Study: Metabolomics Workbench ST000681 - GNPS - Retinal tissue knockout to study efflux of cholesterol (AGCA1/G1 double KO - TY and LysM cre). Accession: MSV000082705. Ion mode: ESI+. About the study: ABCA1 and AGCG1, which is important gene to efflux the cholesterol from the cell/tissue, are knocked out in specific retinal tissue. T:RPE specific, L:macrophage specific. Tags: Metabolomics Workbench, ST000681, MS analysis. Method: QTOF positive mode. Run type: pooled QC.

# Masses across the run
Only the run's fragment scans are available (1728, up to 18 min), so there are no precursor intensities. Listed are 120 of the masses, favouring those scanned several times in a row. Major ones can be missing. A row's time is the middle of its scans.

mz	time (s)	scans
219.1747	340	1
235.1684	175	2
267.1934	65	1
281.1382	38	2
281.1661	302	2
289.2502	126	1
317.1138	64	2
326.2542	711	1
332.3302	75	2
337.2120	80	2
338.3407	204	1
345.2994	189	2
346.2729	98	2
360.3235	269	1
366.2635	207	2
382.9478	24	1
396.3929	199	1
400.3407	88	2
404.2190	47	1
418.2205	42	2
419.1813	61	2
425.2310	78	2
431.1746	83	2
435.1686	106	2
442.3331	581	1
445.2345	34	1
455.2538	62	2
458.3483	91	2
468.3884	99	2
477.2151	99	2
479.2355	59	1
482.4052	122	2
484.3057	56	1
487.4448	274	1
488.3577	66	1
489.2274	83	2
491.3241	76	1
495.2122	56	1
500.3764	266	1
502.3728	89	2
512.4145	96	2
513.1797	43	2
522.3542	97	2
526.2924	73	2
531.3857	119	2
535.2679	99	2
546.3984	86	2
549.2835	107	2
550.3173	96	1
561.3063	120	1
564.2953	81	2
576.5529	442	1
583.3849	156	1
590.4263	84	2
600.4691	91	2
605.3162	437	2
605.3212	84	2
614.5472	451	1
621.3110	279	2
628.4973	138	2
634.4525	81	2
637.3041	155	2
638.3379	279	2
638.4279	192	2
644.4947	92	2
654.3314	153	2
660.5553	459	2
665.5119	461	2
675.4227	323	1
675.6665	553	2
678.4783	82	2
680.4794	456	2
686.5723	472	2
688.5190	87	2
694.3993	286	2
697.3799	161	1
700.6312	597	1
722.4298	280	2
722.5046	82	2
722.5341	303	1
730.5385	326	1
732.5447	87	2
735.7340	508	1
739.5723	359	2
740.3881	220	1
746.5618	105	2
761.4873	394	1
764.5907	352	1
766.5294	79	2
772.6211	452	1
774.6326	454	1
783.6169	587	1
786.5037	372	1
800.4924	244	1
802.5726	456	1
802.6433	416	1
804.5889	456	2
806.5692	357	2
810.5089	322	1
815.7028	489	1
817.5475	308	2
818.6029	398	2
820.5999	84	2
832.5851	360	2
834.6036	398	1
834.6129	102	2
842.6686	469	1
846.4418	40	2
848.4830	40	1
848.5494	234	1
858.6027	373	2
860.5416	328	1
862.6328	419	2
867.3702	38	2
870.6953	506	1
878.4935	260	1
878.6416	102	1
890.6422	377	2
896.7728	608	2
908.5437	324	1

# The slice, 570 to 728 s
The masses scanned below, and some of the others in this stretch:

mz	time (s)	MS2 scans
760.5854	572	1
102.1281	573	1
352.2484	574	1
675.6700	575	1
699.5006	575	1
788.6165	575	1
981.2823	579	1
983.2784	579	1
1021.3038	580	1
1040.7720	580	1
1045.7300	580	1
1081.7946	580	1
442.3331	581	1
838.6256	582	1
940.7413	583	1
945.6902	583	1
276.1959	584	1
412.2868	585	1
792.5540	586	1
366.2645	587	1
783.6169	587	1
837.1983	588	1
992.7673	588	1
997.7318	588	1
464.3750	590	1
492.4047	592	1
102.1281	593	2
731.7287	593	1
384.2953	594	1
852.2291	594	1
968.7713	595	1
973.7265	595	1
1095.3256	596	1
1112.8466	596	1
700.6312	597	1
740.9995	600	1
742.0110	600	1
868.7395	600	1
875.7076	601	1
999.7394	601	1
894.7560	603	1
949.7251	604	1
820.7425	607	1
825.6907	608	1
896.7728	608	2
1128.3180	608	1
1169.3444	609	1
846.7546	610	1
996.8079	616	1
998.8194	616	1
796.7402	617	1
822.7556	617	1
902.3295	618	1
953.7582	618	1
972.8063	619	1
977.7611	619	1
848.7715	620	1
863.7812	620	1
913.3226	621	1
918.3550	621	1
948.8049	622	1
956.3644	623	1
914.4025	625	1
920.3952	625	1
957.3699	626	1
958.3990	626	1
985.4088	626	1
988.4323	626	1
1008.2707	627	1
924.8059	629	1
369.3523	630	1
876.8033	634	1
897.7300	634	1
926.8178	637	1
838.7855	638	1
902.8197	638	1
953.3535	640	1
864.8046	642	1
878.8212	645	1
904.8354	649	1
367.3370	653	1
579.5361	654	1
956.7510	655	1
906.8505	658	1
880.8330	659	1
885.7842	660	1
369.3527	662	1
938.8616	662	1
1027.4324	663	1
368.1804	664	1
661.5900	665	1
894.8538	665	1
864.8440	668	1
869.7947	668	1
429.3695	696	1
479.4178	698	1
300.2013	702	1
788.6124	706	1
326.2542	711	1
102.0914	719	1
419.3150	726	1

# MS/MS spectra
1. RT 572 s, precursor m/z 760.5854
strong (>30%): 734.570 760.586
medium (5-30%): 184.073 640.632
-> phosphatidylcholine; PC 34:1; C42H82NO8P; [M+H]+.
Peak assignments: 760.586 C42H83NO8P+ (precursor); 734.570 C40H81NO8P+ (C2H2 lost); 184.073 C5H15NO4P+

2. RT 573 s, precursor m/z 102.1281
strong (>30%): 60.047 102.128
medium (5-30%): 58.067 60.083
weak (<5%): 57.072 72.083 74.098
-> Best ion formula, uncertain: C6H16N+.

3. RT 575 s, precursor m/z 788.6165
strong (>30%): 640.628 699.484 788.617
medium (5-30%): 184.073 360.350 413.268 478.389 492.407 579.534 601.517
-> Ion C44H87NO8P+, likely [M+H]+ of C44H86NO8P; structure open. Estimated probability 0.81. Likely class: Glycerophospholipids.
Peak assignments: 788.617 C44H87NO8P+ (precursor); 579.534 C37H71O4+; 478.389 C29H52NO4+; 184.073 C5H15NO4P+

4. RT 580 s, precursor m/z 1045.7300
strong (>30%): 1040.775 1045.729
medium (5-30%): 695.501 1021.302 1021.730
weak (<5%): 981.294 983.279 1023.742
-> Best ion formula, uncertain: C69H98NaO6+.

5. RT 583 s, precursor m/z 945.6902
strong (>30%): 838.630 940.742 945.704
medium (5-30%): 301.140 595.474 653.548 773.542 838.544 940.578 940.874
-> Best ion formula, uncertain: C61H94NaO6+. This ion alone may not settle the call.

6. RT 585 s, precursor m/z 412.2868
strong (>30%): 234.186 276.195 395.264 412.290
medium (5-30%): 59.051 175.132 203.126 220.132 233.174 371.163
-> Unassigned.

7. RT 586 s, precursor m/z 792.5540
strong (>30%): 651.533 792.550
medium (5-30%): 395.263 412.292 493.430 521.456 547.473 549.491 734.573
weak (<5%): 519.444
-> Fragments are those of a phosphatidylethanolamine. Mass fits PE 40:6, C45H78NO8P, as [M+H]+. Only the total of carbons and double bonds is known.
Peak assignments: 792.550 C45H79NO8P+ (precursor); 651.533 C43H71O4+; 547.473 C35H63O4+; 521.456 C33H61O4+

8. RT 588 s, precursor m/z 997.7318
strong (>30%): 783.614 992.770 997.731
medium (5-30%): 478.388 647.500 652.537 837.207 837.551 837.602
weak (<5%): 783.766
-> Best ion formula, uncertain: C65H98NaO6+. This ion alone may not settle the call.

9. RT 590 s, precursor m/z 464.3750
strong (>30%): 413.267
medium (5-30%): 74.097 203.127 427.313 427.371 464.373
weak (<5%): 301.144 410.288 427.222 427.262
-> Best ion formula, uncertain: C28H50NO4+. This scan alone may not settle the call. Much of the strong signal is not assigned to this ion.

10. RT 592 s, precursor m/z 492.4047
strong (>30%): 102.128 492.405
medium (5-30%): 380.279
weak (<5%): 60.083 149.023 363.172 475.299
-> Best ion formula, uncertain: C30H54NO4+. Estimated probability 0.74.
Peak assignments: 492.405 C30H54NO4+ (precursor); 380.279 C22H38NO4+; 102.128 C6H16N+
Structure candidates for C30H53NO4 [M+H]+, most likely first: CCCCCCNC(=O)CCC(C)C1CCC2C3C(O)CC4CC(O)CCC4(C)C3CC(O)C12C, p=0.11; CCCCCCNC(=O)CCC(C)C1CCC2C3C(O)C(O)C4CC(O)CCC4(C)C3CCC12C (in silico), p=0.05; not listed, p=0.84

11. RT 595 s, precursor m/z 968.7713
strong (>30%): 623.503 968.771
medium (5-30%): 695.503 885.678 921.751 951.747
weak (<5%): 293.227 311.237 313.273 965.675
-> Composition C63H102NO6+; not identified further. Estimated probability 0.99. Likely class: Glycerolipids.
Peak assignments: 968.771 C63H102NO6+ (precursor); 951.747 C63H99O6+ (NH3 lost); 921.751 C62H99NO4+•; 885.678 C57H91NO6+•; 695.503 C47H67O4+; 623.503 C41H67O4+; 313.273 C19H37O3+; 311.237 C22H31O+

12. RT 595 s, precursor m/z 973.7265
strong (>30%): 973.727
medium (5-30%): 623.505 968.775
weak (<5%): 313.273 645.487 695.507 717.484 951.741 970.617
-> Composition C63H98NaO6+; not identified further.

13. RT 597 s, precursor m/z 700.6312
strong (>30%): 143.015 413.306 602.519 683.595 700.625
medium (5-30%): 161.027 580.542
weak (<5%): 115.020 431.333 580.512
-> Composition C42H86NO4S+; not identified further. Estimated probability 0.92.
Peak assignments: 700.625 C42H86NO4S+ (precursor); 683.595 C42H83O4S+ (NH3 lost); 602.519 C35H72NO4S+ (C7H14 lost); 161.027 C6H9O3S+; 143.015 C6H7O2S+

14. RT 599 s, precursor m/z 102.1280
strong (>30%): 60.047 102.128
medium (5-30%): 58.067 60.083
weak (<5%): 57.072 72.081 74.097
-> Best ion formula, uncertain: C6H16N+.

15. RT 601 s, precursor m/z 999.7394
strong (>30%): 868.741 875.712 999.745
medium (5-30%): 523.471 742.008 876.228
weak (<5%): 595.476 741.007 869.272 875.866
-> Best ion formula, uncertain: C65H100NaO6+.

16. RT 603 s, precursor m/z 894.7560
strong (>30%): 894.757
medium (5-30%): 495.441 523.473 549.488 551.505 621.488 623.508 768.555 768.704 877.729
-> Composition C57H100NO6+; not identified further. Estimated probability 0.99. Likely class: Glycerolipids.
Peak assignments: 894.757 C57H100NO6+ (precursor); 877.729 C57H97O6+ (NH3 lost); 623.508 C37H69NO6+•; 621.488 C41H65O4+; 551.505 C35H67O4+; 549.488 C35H65O4+; 523.473 C33H63O4+; 495.441 C31H59O4+

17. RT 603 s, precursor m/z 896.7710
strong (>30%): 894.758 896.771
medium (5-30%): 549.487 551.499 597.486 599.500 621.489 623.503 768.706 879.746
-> Composition C57H102NO6+; not identified further.

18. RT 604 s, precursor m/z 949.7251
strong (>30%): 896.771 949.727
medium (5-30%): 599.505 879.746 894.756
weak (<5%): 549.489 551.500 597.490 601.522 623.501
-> Composition C61H98NaO6+; not identified further. This ion alone may not settle the call.

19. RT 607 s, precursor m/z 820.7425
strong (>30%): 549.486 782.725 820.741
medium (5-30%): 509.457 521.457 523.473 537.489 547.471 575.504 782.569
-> Composition C51H98NO6+; not identified further. Estimated probability 0.99. Likely class: Glycerolipids.
Peak assignments: 820.741 C51H98NO6+ (precursor); 782.725 C48H96NO6+ (C3H2 lost); 575.504 C37H67O4+; 549.486 C35H65O4+; 547.471 C35H63O4+; 537.489 C34H65O4+; 523.473 C33H63O4+; 521.457 C33H61O4+; 509.457 C32H61O4+

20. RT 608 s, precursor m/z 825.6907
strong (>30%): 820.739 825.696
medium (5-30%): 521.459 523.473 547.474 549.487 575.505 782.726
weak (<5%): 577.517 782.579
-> Best ion formula, uncertain: C51H94NaO6+.

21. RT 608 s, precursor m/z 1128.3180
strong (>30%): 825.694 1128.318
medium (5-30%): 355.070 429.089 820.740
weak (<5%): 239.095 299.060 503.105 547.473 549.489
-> Likely siloxane background ion. This scan alone may not settle the call. Estimated probability 0.93.

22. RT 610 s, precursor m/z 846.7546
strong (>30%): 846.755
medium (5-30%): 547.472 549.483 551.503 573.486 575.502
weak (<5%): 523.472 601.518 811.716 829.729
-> Lipid: TG 50:3 (C53H96O6, [M+NH4]+). Sum composition; the individual chains are not resolved.
Peak assignments: 846.755 C53H100NO6+ (precursor); 829.729 C53H97O6+ (NH3 lost); 811.716 C53H95O5+ (H2O + NH3 lost); 601.518 C39H69O4+; 575.502 C37H67O4+; 573.486 C37H65O4+; 551.503 C35H67O4+; 547.472 C35H63O4+; 523.472 C33H63O4+

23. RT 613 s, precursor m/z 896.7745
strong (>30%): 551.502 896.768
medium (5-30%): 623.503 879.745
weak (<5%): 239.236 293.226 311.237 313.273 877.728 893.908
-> [M+NH4]+ of TG 54:6, C57H98O6 (rule-based lipid annotation).
Peak assignments: 896.768 C57H102NO6+ (precursor); 879.745 C57H99O6+ (NH3 lost); 623.503 C41H67O4+; 551.502 C35H67O4+; 313.273 C19H37O3+; 311.237 C22H31O+; 293.226 C22H29+

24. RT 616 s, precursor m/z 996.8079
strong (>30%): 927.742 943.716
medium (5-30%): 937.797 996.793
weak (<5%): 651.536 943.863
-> Best ion formula, uncertain: C65H106NO6+. This scan alone may not settle the call. Much of the strong signal is not assigned to this ion.

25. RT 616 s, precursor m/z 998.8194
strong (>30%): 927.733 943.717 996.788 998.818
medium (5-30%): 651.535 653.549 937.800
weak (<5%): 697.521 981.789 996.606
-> Best ion formula, uncertain: C65H108NO6+.

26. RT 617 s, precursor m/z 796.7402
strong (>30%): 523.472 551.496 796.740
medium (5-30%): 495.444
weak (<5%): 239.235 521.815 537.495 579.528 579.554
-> Composition C49H98NO6+; not identified further. Estimated probability 0.90. Likely class: Glycerolipids. This scan alone may not settle the call.
Peak assignments: 796.740 C49H98NO6+ (precursor); 523.472 C33H63O4+

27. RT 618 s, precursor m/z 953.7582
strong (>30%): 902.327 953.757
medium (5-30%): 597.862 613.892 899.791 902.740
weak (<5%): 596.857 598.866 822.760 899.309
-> Best ion formula, uncertain: C61H102NaO6+. This ion alone may not settle the call.

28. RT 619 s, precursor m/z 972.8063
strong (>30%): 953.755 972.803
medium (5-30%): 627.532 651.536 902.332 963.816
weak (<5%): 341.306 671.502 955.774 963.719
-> Composition C63H106NO6+; not identified further. This scan alone may not settle the call. Much of the strong signal is not assigned to this ion.

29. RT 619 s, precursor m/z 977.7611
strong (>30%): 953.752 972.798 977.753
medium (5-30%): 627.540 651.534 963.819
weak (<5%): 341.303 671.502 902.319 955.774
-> Best ion formula, uncertain: C63H102NaO6+.

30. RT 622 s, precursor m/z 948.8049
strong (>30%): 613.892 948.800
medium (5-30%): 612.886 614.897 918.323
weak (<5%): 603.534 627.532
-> Best ion formula, uncertain: C61H106NO6+. Much of the strong signal is not assigned to this ion.

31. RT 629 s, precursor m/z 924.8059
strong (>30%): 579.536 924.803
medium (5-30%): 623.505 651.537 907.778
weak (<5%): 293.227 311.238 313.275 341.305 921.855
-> triacylglycerol; TG 56:6; C59H102O6; [M+NH4]+.
Peak assignments: 924.803 C59H106NO6+ (precursor); 907.778 C59H103O6+ (NH3 lost); 651.537 C43H71O4+; 623.505 C41H67O4+; 579.536 C37H71O4+; 311.238 C22H31O+

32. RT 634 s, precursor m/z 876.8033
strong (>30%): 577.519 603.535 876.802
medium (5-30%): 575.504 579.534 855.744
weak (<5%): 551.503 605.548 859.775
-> Level 3: TG 52:2 | C55H102O6 | [M+NH4]+.
Peak assignments: 876.802 C55H106NO6+ (precursor); 859.775 C55H103O6+ (NH3 lost); 605.548 C39H73O4+; 603.535 C39H71O4+; 579.534 C37H71O4+; 577.519 C37H69O4+; 575.504 C37H67O4+; 551.503 C35H67O4+

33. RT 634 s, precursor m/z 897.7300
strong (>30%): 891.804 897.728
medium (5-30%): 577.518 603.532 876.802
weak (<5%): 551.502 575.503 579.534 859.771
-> Appears at about the same time as scan 32, and the two masses fit one molecule, C55H102O6, as [M+NH4]+ there and [M+K]+ here. That would make the ion C55H102KO6+.

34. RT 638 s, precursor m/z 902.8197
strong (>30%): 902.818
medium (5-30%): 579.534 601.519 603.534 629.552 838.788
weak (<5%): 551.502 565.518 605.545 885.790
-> Composition C57H108NO6+; not identified further. Estimated probability 0.99. Likely class: Glycerolipids.
Peak assignments: 902.818 C57H108NO6+ (precursor); 885.790 C57H105O6+ (NH3 lost); 838.788 C52H104NO6+ (C5H4 lost); 629.552 C41H73O4+; 603.534 C39H71O4+; 601.519 C39H69O4+; 579.534 C37H71O4+; 565.518 C36H69O4+; 551.502 C35H67O4+

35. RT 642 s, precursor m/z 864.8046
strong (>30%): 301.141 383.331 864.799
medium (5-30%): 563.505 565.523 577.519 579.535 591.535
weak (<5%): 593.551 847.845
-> Lipid: TG 51:1 (C54H102O6, [M+NH4]+).
Peak assignments: 864.799 C54H106NO6+ (precursor); 593.551 C38H73O4+; 591.535 C38H71O4+; 579.535 C37H71O4+; 577.519 C37H69O4+; 563.505 C36H67O4+; 383.331 C27H43O+

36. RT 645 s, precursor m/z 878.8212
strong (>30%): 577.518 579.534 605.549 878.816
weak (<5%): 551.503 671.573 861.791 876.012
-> triacylglycerol; TG 52:1; C55H104O6; [M+NH4]+.
Peak assignments: 878.816 C55H108NO6+ (precursor); 605.549 C39H73O4+; 579.534 C37H71O4+; 577.518 C37H69O4+; 551.503 C35H67O4+

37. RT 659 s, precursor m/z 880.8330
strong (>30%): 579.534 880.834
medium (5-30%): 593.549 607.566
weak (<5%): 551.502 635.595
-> Lipid: TG 52:0 (C55H106O6, [M+NH4]+).
Peak assignments: 880.834 C55H110NO6+ (precursor); 607.566 C39H75O4+; 593.549 C38H73O4+; 579.534 C37H71O4+; 551.502 C35H67O4+

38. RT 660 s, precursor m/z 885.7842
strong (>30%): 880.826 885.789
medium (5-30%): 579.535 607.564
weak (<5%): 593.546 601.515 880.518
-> Comes out with scan 37, and together they fit one molecule, C55H106O6, as [M+NH4]+ there and [M+Na]+ here. So this ion is probably C55H106NaO6+.

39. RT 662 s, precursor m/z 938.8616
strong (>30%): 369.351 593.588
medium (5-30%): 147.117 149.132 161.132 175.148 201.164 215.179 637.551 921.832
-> Neutral losses: NH3 to 921.832. Small ions: 161.132 C12H17+, 149.132 C11H17+, 147.117 C11H15+.

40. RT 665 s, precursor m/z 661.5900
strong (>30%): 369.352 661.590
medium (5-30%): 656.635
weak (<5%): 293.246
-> Probably CE 17:0, C44H78O2, as [M+Na]+. This ion alone may not settle the call. Estimated probability 0.79.
Peak assignments: 661.590 C44H78NaO2+ (precursor); 369.352 C27H45+

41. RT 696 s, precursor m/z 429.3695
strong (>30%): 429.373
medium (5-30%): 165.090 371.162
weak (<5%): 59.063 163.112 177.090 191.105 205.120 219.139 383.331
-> Small ions: 163.112 C11H15O+.

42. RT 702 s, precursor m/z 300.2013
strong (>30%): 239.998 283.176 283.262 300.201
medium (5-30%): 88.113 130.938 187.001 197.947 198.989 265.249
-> Tentatively Hexaethylene glycol, OCCOCCOCCOCCOCCOCCO (C12H26O7, [M+NH4]+).

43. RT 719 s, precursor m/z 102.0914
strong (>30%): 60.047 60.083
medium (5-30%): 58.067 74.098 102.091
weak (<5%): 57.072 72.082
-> Best ion formula, uncertain: C5H12NO+.

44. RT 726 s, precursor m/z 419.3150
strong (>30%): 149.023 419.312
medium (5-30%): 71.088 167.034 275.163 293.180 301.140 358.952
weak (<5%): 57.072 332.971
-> Tentative formulas, best first: C26H43O4+ 0.17.

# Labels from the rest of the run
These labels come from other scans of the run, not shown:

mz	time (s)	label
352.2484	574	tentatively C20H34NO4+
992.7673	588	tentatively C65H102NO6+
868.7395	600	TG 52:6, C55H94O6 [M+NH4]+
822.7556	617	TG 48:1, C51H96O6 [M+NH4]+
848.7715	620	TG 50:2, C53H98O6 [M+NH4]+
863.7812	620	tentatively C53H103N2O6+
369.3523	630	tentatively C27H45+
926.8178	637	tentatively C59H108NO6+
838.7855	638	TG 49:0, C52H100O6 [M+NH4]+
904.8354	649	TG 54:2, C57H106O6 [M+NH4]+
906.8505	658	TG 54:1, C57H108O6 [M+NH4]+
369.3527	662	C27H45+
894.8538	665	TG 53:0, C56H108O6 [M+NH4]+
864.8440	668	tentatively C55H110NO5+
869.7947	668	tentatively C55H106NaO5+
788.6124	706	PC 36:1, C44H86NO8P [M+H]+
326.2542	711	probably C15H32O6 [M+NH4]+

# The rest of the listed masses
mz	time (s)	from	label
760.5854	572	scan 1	PC 34:1, C42H82NO8P [M+H]+
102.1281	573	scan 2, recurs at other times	tentatively C6H16N+ (perhaps background, or a peak's tail)
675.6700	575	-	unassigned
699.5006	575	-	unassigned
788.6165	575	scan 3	probably C44H86NO8P [M+H]+
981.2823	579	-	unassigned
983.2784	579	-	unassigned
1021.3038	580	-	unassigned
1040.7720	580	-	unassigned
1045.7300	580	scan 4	tentatively C69H98NaO6+
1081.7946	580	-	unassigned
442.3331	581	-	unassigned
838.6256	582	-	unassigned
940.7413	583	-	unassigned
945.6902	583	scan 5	tentatively C61H94NaO6+
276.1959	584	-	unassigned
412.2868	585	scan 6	unassigned
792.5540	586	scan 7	PE 40:6, C45H78NO8P [M+H]+
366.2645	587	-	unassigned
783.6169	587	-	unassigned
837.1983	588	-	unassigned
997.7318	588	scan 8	tentatively C65H98NaO6+
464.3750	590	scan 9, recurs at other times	tentatively C28H50NO4+ (the spectrum may be mixed) (perhaps background, or a peak's tail)
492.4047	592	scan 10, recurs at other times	tentatively C30H54NO4+ (perhaps background, or a peak's tail)
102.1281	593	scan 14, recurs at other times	tentatively C6H16N+ (perhaps background, or a peak's tail)
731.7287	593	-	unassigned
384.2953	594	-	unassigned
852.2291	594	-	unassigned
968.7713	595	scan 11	C63H102NO6+
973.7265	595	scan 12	probably C63H98NaO6+
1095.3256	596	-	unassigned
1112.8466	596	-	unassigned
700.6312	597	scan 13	C42H86NO4S+
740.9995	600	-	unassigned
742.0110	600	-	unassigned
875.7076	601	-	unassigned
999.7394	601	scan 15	tentatively C65H100NaO6+
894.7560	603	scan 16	C57H100NO6+
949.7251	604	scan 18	probably C61H98NaO6+
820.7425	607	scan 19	C51H98NO6+
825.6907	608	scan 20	tentatively C51H94NaO6+
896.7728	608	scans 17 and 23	TG 54:6, C57H98O6 [M+NH4]+
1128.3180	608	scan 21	probably a siloxane background ion
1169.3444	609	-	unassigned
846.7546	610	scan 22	TG 50:3, C53H96O6 [M+NH4]+
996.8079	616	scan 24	tentatively C65H106NO6+ (the spectrum may be mixed)
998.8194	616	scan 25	tentatively C65H108NO6+
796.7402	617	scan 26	probably C49H98NO6+
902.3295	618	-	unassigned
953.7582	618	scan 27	tentatively C61H102NaO6+
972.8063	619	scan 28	probably C63H106NO6+ (the spectrum may be mixed)
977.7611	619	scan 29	tentatively C63H102NaO6+
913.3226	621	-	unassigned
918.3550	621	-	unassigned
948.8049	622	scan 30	tentatively C61H106NO6+ (the spectrum may be mixed)
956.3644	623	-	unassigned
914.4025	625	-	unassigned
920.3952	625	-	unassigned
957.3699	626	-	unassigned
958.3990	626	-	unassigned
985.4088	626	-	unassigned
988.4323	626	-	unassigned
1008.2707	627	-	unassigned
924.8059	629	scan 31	TG 56:6, C59H102O6 [M+NH4]+
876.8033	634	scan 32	TG 52:2, C55H102O6 [M+NH4]+
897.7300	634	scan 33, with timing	probably [M+K]+ of the molecule that gives 876.8033 (TG 52:2)
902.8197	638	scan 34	C57H108NO6+
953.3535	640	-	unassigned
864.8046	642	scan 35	TG 51:1, C54H102O6 [M+NH4]+
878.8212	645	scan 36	TG 52:1, C55H104O6 [M+NH4]+
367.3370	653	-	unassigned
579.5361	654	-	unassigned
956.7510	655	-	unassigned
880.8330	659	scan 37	TG 52:0, C55H106O6 [M+NH4]+
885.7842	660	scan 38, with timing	probably [M+Na]+ of the molecule that gives 880.8330 (TG 52:0)
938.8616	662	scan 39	unassigned
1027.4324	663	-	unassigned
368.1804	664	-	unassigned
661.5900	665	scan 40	likely CE 17:0, C44H78O2 [M+Na]+
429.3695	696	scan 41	unassigned
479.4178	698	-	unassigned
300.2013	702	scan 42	tentatively Hexaethylene glycol, C12H26O7 [M+NH4]+, usually a lab contaminant
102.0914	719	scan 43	tentatively C5H12NO+
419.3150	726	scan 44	unassigned

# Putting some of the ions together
- At 634 s, 2 masses probably come from one molecule, TG 52:2 (C55H102O6): 876.8033 [M+NH4]+ and 897.7300 [M+K]+.
- At 659 s, 2 masses probably come from one molecule, TG 52:0 (C55H106O6): 880.8330 [M+NH4]+ and 885.7842 [M+Na]+.